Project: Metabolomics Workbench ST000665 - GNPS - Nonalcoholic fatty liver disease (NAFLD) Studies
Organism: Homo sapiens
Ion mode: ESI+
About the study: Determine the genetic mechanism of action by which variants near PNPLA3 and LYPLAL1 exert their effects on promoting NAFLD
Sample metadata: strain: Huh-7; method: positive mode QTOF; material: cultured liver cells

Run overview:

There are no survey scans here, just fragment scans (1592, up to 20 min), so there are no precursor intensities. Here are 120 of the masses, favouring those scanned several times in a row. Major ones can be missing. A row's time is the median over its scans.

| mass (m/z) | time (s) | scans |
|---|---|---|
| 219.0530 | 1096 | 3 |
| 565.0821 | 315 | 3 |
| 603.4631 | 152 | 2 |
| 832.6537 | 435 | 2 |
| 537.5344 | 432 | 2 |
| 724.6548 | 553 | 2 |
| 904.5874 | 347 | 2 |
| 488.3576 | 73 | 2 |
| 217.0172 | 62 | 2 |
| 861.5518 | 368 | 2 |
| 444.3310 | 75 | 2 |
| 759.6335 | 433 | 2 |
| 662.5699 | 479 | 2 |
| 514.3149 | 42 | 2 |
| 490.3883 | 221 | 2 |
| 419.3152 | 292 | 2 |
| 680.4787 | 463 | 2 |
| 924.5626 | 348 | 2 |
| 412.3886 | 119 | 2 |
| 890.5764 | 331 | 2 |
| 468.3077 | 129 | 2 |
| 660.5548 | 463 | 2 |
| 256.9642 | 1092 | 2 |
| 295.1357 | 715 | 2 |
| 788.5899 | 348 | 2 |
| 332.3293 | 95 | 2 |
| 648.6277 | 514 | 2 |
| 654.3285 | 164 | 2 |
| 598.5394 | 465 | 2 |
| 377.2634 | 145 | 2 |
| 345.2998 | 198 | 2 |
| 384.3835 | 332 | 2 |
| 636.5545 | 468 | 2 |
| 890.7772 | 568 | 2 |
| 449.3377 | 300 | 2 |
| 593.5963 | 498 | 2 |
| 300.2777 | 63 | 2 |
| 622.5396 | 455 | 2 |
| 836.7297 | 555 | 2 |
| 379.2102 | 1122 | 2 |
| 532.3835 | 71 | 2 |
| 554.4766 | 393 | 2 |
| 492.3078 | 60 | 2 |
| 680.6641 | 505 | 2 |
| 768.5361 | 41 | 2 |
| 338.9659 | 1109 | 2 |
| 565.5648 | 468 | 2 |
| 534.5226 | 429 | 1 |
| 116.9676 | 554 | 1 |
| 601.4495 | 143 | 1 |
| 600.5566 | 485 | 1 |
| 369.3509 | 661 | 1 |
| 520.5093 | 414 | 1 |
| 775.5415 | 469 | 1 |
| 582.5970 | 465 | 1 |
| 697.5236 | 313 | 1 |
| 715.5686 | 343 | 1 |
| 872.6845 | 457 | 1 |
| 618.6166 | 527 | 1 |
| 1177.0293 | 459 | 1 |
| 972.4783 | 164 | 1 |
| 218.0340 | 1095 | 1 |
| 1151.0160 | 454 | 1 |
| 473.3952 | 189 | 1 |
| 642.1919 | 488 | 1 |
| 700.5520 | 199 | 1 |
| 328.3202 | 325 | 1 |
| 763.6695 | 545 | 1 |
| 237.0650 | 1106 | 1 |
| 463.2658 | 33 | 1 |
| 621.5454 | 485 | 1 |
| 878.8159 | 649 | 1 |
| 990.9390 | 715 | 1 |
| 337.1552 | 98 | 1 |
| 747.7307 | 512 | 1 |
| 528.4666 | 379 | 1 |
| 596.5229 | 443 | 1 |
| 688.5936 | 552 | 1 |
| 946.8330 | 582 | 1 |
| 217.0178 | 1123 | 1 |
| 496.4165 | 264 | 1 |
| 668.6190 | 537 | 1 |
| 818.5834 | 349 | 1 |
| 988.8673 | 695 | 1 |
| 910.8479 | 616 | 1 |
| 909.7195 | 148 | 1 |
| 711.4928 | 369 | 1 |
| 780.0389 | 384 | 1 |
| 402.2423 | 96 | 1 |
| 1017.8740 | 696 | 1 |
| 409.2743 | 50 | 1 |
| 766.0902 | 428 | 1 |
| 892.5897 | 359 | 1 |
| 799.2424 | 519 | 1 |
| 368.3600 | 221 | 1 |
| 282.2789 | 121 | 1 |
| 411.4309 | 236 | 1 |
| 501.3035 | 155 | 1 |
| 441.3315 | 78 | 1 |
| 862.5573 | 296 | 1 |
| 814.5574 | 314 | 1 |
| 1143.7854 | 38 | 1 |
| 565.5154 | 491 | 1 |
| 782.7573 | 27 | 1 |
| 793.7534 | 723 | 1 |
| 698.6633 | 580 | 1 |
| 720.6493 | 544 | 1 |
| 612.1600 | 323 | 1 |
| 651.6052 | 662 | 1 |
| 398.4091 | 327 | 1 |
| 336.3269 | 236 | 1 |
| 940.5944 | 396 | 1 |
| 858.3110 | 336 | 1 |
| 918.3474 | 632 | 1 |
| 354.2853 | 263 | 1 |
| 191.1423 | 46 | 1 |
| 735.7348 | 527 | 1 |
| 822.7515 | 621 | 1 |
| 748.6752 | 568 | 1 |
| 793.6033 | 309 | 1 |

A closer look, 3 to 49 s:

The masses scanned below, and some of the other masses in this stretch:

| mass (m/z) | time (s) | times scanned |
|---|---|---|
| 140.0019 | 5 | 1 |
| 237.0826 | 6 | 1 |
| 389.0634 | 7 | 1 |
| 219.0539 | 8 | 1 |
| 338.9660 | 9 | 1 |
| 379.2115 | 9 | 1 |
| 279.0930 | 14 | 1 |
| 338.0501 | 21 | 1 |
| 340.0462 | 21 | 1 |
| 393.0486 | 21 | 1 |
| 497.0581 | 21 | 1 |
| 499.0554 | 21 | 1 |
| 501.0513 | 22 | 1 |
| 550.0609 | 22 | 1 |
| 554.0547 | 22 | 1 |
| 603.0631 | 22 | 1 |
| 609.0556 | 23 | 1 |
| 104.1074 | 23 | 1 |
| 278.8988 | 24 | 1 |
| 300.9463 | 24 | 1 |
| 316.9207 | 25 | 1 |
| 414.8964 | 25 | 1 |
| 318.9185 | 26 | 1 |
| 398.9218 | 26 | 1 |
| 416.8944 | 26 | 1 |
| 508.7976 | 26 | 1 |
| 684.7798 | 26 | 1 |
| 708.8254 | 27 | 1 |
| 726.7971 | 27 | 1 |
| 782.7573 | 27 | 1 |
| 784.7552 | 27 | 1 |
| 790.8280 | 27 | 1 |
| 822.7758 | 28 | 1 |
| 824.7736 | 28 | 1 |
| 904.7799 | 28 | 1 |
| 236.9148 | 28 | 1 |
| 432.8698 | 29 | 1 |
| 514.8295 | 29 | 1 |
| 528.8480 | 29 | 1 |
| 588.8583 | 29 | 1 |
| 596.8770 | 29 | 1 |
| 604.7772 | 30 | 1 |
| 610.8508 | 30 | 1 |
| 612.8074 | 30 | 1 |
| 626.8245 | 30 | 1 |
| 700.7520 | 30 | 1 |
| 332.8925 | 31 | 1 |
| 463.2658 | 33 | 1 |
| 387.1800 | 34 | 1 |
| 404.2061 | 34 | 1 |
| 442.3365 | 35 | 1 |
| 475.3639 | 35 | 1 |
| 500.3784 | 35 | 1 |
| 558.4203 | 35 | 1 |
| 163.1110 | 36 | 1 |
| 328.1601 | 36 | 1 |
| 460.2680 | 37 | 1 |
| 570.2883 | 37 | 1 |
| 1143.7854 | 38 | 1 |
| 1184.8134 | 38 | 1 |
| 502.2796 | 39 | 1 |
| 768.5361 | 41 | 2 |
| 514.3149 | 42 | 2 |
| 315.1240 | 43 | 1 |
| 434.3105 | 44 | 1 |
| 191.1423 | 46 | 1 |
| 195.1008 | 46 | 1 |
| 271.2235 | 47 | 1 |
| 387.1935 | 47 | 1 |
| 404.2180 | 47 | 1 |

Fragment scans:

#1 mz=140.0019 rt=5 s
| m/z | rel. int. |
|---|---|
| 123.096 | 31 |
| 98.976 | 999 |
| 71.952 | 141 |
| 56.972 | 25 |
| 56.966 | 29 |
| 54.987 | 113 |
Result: Reads as inorganic or metal-containing ion. Confidence 0.80.

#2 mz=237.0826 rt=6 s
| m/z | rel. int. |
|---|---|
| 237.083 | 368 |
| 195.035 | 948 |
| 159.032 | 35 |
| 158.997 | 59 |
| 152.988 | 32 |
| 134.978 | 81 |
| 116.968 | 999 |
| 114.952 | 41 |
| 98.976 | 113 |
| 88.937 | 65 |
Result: Reads as inorganic or metal-containing ion. Confidence 0.93.

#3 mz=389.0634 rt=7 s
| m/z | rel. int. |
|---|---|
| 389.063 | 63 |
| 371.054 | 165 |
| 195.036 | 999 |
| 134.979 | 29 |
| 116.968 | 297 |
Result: The ion at 195.036 would be the monomer if this is a proton-bound dimer. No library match. No confident formula. Losses from the precursor: H2O to 371.054.

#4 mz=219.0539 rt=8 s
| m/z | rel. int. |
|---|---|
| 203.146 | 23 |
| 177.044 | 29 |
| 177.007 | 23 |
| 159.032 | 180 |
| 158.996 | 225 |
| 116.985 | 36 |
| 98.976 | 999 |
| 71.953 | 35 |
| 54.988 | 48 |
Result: Reads as metal adduct ion. Confidence 0.60.

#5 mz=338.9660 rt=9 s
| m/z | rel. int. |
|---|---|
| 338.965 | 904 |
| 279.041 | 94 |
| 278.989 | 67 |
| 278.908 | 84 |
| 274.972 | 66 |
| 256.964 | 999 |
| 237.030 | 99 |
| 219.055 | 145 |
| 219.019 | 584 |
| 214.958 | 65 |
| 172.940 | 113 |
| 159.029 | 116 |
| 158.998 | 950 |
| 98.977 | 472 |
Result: Reads as inorganic or metal-containing ion. Confidence 0.80.

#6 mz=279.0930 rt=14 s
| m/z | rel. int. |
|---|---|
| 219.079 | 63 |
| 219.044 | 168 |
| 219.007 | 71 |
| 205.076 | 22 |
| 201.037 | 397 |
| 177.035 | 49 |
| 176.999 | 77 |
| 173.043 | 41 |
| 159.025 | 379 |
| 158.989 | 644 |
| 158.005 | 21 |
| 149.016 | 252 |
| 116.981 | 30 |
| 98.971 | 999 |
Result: Best ion formula, uncertain: C18H16OP+. This scan alone may not settle the call. Much of the strong signal is not assigned to this ion.

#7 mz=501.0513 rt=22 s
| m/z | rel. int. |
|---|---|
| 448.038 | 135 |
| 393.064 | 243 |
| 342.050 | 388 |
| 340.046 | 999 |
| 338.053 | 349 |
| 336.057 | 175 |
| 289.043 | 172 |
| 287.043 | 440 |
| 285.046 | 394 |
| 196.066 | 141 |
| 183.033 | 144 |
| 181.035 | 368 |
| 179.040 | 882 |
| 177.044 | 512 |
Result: Reads as inorganic or metal-containing ion. This scan alone may not settle the call. Confidence 0.55.

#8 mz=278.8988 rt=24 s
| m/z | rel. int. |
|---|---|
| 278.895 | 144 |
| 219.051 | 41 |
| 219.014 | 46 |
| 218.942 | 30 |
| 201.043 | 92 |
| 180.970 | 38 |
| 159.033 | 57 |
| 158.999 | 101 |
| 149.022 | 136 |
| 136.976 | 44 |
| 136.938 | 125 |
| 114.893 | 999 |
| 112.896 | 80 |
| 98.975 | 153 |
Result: Reads as inorganic or metal-containing ion. Confidence 0.80.

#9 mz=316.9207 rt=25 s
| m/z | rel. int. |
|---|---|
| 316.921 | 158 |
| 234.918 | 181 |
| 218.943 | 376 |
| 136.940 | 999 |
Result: Probably not a sample metabolite as such: salt cluster ion, C4H9O8PNaK2+. Confidence 0.97.

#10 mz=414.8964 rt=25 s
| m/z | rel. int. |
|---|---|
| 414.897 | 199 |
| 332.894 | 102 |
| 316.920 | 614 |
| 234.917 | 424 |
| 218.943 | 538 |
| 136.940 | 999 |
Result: Reads as inorganic or metal-containing ion. Confidence 0.80.

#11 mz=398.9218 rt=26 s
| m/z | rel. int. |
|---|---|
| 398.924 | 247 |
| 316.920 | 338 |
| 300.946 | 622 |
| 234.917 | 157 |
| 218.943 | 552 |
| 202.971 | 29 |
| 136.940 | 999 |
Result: Reads as inorganic or metal-containing ion. Confidence 0.80.

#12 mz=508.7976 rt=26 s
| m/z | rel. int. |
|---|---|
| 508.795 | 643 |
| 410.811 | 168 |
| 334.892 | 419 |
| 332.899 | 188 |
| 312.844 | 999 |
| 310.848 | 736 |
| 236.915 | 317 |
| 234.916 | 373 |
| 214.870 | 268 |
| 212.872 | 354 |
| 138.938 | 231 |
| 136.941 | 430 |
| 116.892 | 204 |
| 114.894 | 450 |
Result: Reads as inorganic or metal-containing ion. Confidence 0.80.

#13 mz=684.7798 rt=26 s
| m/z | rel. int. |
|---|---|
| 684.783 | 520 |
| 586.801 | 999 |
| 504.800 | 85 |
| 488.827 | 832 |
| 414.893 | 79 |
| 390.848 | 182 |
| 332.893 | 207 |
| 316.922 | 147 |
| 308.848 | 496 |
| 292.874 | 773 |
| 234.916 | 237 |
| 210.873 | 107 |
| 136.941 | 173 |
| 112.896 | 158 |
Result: Reads as inorganic or metal-containing ion. Confidence 0.80.

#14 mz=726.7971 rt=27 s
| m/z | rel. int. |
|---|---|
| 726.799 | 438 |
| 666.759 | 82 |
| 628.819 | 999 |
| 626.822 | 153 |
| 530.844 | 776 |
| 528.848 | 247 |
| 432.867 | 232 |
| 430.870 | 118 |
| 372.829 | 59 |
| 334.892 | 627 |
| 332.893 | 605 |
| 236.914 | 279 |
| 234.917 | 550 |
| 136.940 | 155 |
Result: Probably not a sample metabolite as such: salt cluster ion, C7H13O22P2Na6K2+. Confidence 0.54.

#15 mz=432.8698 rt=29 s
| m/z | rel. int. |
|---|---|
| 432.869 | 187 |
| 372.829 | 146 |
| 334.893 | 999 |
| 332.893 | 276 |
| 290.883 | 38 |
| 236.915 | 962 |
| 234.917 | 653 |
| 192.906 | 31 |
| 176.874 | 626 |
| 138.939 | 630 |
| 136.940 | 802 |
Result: Reads as inorganic or metal-containing ion. Confidence 0.80.

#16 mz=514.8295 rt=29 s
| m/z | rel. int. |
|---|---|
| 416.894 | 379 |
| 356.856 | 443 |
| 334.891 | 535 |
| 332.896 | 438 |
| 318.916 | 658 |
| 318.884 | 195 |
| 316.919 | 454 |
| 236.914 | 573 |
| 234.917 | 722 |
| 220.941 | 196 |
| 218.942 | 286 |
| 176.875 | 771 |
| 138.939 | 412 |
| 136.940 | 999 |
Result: Reads as inorganic or metal-containing ion. Confidence 0.80.

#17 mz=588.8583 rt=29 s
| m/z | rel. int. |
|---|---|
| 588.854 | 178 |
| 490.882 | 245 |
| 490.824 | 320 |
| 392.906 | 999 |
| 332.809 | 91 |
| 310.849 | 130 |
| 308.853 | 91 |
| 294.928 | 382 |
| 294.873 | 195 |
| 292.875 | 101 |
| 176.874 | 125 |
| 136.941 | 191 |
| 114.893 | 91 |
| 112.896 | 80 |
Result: Reads as inorganic or metal-containing ion. Confidence 0.80.

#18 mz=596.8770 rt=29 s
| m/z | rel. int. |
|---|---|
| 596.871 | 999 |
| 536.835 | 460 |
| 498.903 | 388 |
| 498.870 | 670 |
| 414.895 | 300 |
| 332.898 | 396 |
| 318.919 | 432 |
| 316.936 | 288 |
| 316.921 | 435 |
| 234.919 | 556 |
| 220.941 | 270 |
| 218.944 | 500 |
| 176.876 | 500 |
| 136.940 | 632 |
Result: Reads as inorganic or metal-containing ion. Confidence 0.80.

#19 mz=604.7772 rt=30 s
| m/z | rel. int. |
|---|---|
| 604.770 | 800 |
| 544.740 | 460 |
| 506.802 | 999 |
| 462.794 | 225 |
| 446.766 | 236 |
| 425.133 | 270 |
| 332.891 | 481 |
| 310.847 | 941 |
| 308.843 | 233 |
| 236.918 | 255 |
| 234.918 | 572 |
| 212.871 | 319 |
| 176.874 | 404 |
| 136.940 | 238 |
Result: Reads as inorganic or metal-containing ion. Confidence 0.80.

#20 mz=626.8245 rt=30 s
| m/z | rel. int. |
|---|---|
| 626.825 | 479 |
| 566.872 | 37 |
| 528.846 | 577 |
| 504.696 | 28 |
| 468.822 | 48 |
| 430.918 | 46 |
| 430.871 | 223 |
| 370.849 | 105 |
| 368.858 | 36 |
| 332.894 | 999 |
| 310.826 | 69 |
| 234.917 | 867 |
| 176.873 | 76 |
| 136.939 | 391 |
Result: Reads as inorganic or metal-containing ion. Confidence 0.80.

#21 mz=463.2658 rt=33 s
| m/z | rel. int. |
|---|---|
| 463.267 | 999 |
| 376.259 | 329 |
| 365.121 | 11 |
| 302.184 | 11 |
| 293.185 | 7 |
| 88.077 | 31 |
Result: The ion is C21H44KO8+. This ion alone may not settle the call.

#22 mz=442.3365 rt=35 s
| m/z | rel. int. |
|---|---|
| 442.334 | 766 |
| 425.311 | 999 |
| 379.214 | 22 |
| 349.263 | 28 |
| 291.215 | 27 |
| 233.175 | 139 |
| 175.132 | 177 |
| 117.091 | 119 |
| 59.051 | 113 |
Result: [M+NH4]+ of C21H44O8; probably PPG (7), CC(O)COC(C)COC(C)COC(C)COC(C)COC(C)COC(C)CO or a near isomer. Confidence 0.78. Likely class: Organooxygen compounds.
Structure candidates for C21H44O8 [M+NH4]+, most likely first: PPG (7), CC(O)COC(C)COC(C)COC(C)COC(C)COC(C)COC(C)CO: 0.41; CC(O)COCC(C)OCC(C)OCC(C)OCC(C)OCC(C)OCC(C)O: 0.07; OCCCOCCCOCCCOCCCOCCCOCCCOCCCO: 0.06; not listed: 0.46

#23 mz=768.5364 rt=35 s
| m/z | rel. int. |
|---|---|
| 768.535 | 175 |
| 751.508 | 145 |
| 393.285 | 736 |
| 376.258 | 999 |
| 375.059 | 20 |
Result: Best ion formula, uncertain: C42H70N7O6+. This ion alone may not settle the call. Confidence 0.65.

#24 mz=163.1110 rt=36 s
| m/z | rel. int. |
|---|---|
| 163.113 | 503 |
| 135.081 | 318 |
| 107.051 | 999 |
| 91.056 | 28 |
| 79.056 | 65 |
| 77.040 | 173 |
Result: The ion is C11H15O+. This scan alone may not settle the call.

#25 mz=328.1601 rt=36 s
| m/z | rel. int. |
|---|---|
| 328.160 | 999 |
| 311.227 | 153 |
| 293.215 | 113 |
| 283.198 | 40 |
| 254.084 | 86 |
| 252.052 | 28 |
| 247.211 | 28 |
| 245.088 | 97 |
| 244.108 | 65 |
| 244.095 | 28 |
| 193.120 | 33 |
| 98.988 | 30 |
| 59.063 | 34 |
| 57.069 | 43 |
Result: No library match. No confident formula. Low-mass fragments fit 57.069 C4H9+.

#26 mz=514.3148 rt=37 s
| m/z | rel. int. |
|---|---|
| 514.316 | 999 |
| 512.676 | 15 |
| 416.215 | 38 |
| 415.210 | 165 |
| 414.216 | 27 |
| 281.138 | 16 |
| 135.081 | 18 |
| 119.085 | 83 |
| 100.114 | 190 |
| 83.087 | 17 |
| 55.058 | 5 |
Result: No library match. No confident formula. Low-mass fragments fit 135.081 C9H11O+, 119.085 C9H11+.

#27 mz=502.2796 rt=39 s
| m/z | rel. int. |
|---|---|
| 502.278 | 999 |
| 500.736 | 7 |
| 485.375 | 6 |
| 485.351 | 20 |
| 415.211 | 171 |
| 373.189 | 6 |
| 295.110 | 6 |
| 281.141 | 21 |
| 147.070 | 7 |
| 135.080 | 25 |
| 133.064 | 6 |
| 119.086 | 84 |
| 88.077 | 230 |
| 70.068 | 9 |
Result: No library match. Formula candidates: C28H40NO7+ 0.30. Low-mass fragments fit 119.086 C9H11+, 88.077 C4H10NO+.

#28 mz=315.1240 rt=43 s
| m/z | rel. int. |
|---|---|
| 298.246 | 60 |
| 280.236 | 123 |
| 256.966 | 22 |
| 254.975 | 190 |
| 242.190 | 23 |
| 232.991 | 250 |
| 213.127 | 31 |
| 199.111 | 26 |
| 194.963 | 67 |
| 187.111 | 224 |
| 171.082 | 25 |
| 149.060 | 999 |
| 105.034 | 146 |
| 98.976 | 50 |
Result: [M+H]+ of C18H18O5; a weak lead is Diethylene glycol dibenzoate, O=C(OCCOCCOC(=O)c1ccccc1)c1ccccc1 or something close to it. This scan alone may not settle the call. Confidence 0.51.
Structure candidates for C18H18O5 [M+H]+, most likely first: Diethylene glycol dibenzoate, O=C(OCCOCCOC(=O)c1ccccc1)c1ccccc1: 0.36; not listed: 0.64

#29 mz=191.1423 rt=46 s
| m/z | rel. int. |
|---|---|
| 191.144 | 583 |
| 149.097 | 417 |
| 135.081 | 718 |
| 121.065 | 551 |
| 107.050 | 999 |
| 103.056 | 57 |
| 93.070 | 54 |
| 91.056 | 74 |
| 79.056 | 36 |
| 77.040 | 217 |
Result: Ion C13H19O+, likely [M+H]+ of C13H18O; structure open. This scan alone may not settle the call. Confidence 0.80.

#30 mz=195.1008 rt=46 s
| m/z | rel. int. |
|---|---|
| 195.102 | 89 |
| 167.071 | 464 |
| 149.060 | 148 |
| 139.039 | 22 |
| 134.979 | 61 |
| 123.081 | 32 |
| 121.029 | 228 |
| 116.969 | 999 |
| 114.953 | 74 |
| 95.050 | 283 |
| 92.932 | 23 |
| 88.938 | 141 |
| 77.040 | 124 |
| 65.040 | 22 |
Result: Fragments: 167.071 C9H11O3+, 149.060 C9H9O2+, 121.029 C7H5O2+. The ion is C11H15O3+.

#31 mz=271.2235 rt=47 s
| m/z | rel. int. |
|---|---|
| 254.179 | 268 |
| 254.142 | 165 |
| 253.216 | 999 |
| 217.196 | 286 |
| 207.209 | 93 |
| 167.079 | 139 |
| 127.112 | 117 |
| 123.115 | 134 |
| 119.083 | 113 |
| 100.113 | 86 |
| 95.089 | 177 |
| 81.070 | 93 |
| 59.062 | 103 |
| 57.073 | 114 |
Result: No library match. No confident formula.

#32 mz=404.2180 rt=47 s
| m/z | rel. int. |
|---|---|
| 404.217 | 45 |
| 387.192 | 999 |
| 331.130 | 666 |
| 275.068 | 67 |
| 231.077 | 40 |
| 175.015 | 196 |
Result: Reads as metal adduct ion. Confidence 0.57.

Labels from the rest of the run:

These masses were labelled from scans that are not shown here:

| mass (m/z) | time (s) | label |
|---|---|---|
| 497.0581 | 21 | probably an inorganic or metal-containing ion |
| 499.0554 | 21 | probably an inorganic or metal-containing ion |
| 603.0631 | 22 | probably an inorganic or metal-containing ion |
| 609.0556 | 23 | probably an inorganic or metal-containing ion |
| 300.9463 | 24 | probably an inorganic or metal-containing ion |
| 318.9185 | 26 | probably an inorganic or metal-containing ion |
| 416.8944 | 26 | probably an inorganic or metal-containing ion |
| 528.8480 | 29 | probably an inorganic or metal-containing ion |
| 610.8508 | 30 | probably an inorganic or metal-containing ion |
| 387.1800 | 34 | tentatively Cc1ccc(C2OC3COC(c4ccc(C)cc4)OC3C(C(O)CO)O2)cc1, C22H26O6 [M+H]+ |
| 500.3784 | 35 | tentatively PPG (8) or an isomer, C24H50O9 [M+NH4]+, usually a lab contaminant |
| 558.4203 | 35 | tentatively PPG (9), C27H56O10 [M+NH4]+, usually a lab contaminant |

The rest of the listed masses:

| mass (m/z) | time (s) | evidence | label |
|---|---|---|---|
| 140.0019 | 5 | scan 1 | probably an inorganic or metal-containing ion |
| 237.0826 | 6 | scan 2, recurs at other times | probably an inorganic or metal-containing ion (perhaps background, or a peak's tail) |
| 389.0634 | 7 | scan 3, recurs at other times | unlabelled (perhaps background, or a peak's tail) |
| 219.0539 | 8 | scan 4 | probably a metal adduct ion |
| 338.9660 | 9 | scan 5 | probably an inorganic or metal-containing ion |
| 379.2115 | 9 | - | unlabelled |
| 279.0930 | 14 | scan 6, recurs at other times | tentatively C18H16OP+ (the spectrum may be mixed) (perhaps background, or a peak's tail) |
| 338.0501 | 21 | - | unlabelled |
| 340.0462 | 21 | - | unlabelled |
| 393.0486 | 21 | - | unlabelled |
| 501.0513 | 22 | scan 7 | probably an inorganic or metal-containing ion |
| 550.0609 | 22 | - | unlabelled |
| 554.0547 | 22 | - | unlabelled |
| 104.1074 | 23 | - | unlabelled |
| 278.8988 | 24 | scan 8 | probably an inorganic or metal-containing ion |
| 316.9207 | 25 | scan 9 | probably a salt cluster ion |
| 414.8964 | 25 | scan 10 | probably an inorganic or metal-containing ion |
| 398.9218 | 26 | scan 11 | probably an inorganic or metal-containing ion |
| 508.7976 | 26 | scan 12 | probably an inorganic or metal-containing ion |
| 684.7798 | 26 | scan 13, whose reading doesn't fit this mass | unlabelled |
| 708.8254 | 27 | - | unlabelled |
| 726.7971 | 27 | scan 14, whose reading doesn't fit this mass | unlabelled |
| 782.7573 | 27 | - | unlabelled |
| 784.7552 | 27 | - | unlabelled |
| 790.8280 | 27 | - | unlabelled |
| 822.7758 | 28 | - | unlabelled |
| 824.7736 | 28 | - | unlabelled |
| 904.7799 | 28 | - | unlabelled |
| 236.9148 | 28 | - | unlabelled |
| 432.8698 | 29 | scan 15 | probably an inorganic or metal-containing ion |
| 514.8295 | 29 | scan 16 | probably an inorganic or metal-containing ion |
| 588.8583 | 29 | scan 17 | probably an inorganic or metal-containing ion |
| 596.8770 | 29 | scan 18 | probably an inorganic or metal-containing ion |
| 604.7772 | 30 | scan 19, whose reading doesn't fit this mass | unlabelled |
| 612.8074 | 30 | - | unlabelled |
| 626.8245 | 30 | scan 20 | probably an inorganic or metal-containing ion |
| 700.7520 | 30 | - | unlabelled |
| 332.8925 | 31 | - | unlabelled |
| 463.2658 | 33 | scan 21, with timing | probably [M+K]+ of the molecule that gives 442.3365 (likely PPG (7) or an isomer), usually a lab contaminant |
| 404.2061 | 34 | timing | probably [M+NH4]+ of the molecule that gives 387.1800 (C22H26O6) |
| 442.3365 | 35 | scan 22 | likely PPG (7) or an isomer, C21H44O8 [M+NH4]+, usually a lab contaminant |
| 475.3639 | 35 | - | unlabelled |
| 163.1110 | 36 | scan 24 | probably C11H15O+ |
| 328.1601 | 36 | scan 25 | unlabelled |
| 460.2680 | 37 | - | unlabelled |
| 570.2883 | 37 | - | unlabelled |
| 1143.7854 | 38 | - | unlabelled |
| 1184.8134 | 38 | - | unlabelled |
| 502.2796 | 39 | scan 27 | unlabelled |
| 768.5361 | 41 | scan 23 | tentatively C42H70N7O6+ |
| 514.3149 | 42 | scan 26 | unlabelled |
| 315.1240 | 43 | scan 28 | tentatively Diethylene glycol dibenzoate or an isomer, C18H18O5 [M+H]+, usually a lab contaminant |
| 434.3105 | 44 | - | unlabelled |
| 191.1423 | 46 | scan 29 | probably C13H18O [M+H]+ |
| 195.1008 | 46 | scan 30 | probably C11H15O3+ |
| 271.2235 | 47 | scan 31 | unlabelled |
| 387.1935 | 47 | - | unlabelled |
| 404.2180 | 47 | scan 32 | probably a metal adduct ion |

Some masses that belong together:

- At 34 s, 2 masses probably come from one molecule, tentatively Cc1ccc(C2OC3COC(c4ccc(C)cc4)OC3C(C(O)CO)O2)cc1 (C22H26O6): 387.1800 [M+H]+ and 404.2061 [M+NH4]+.
- At 35 s, 2 masses probably come from one molecule, likely PPG (7) or an isomer (C21H44O8), usually a lab contaminant: 442.3365 [M+NH4]+ and 463.2658 [M+K]+.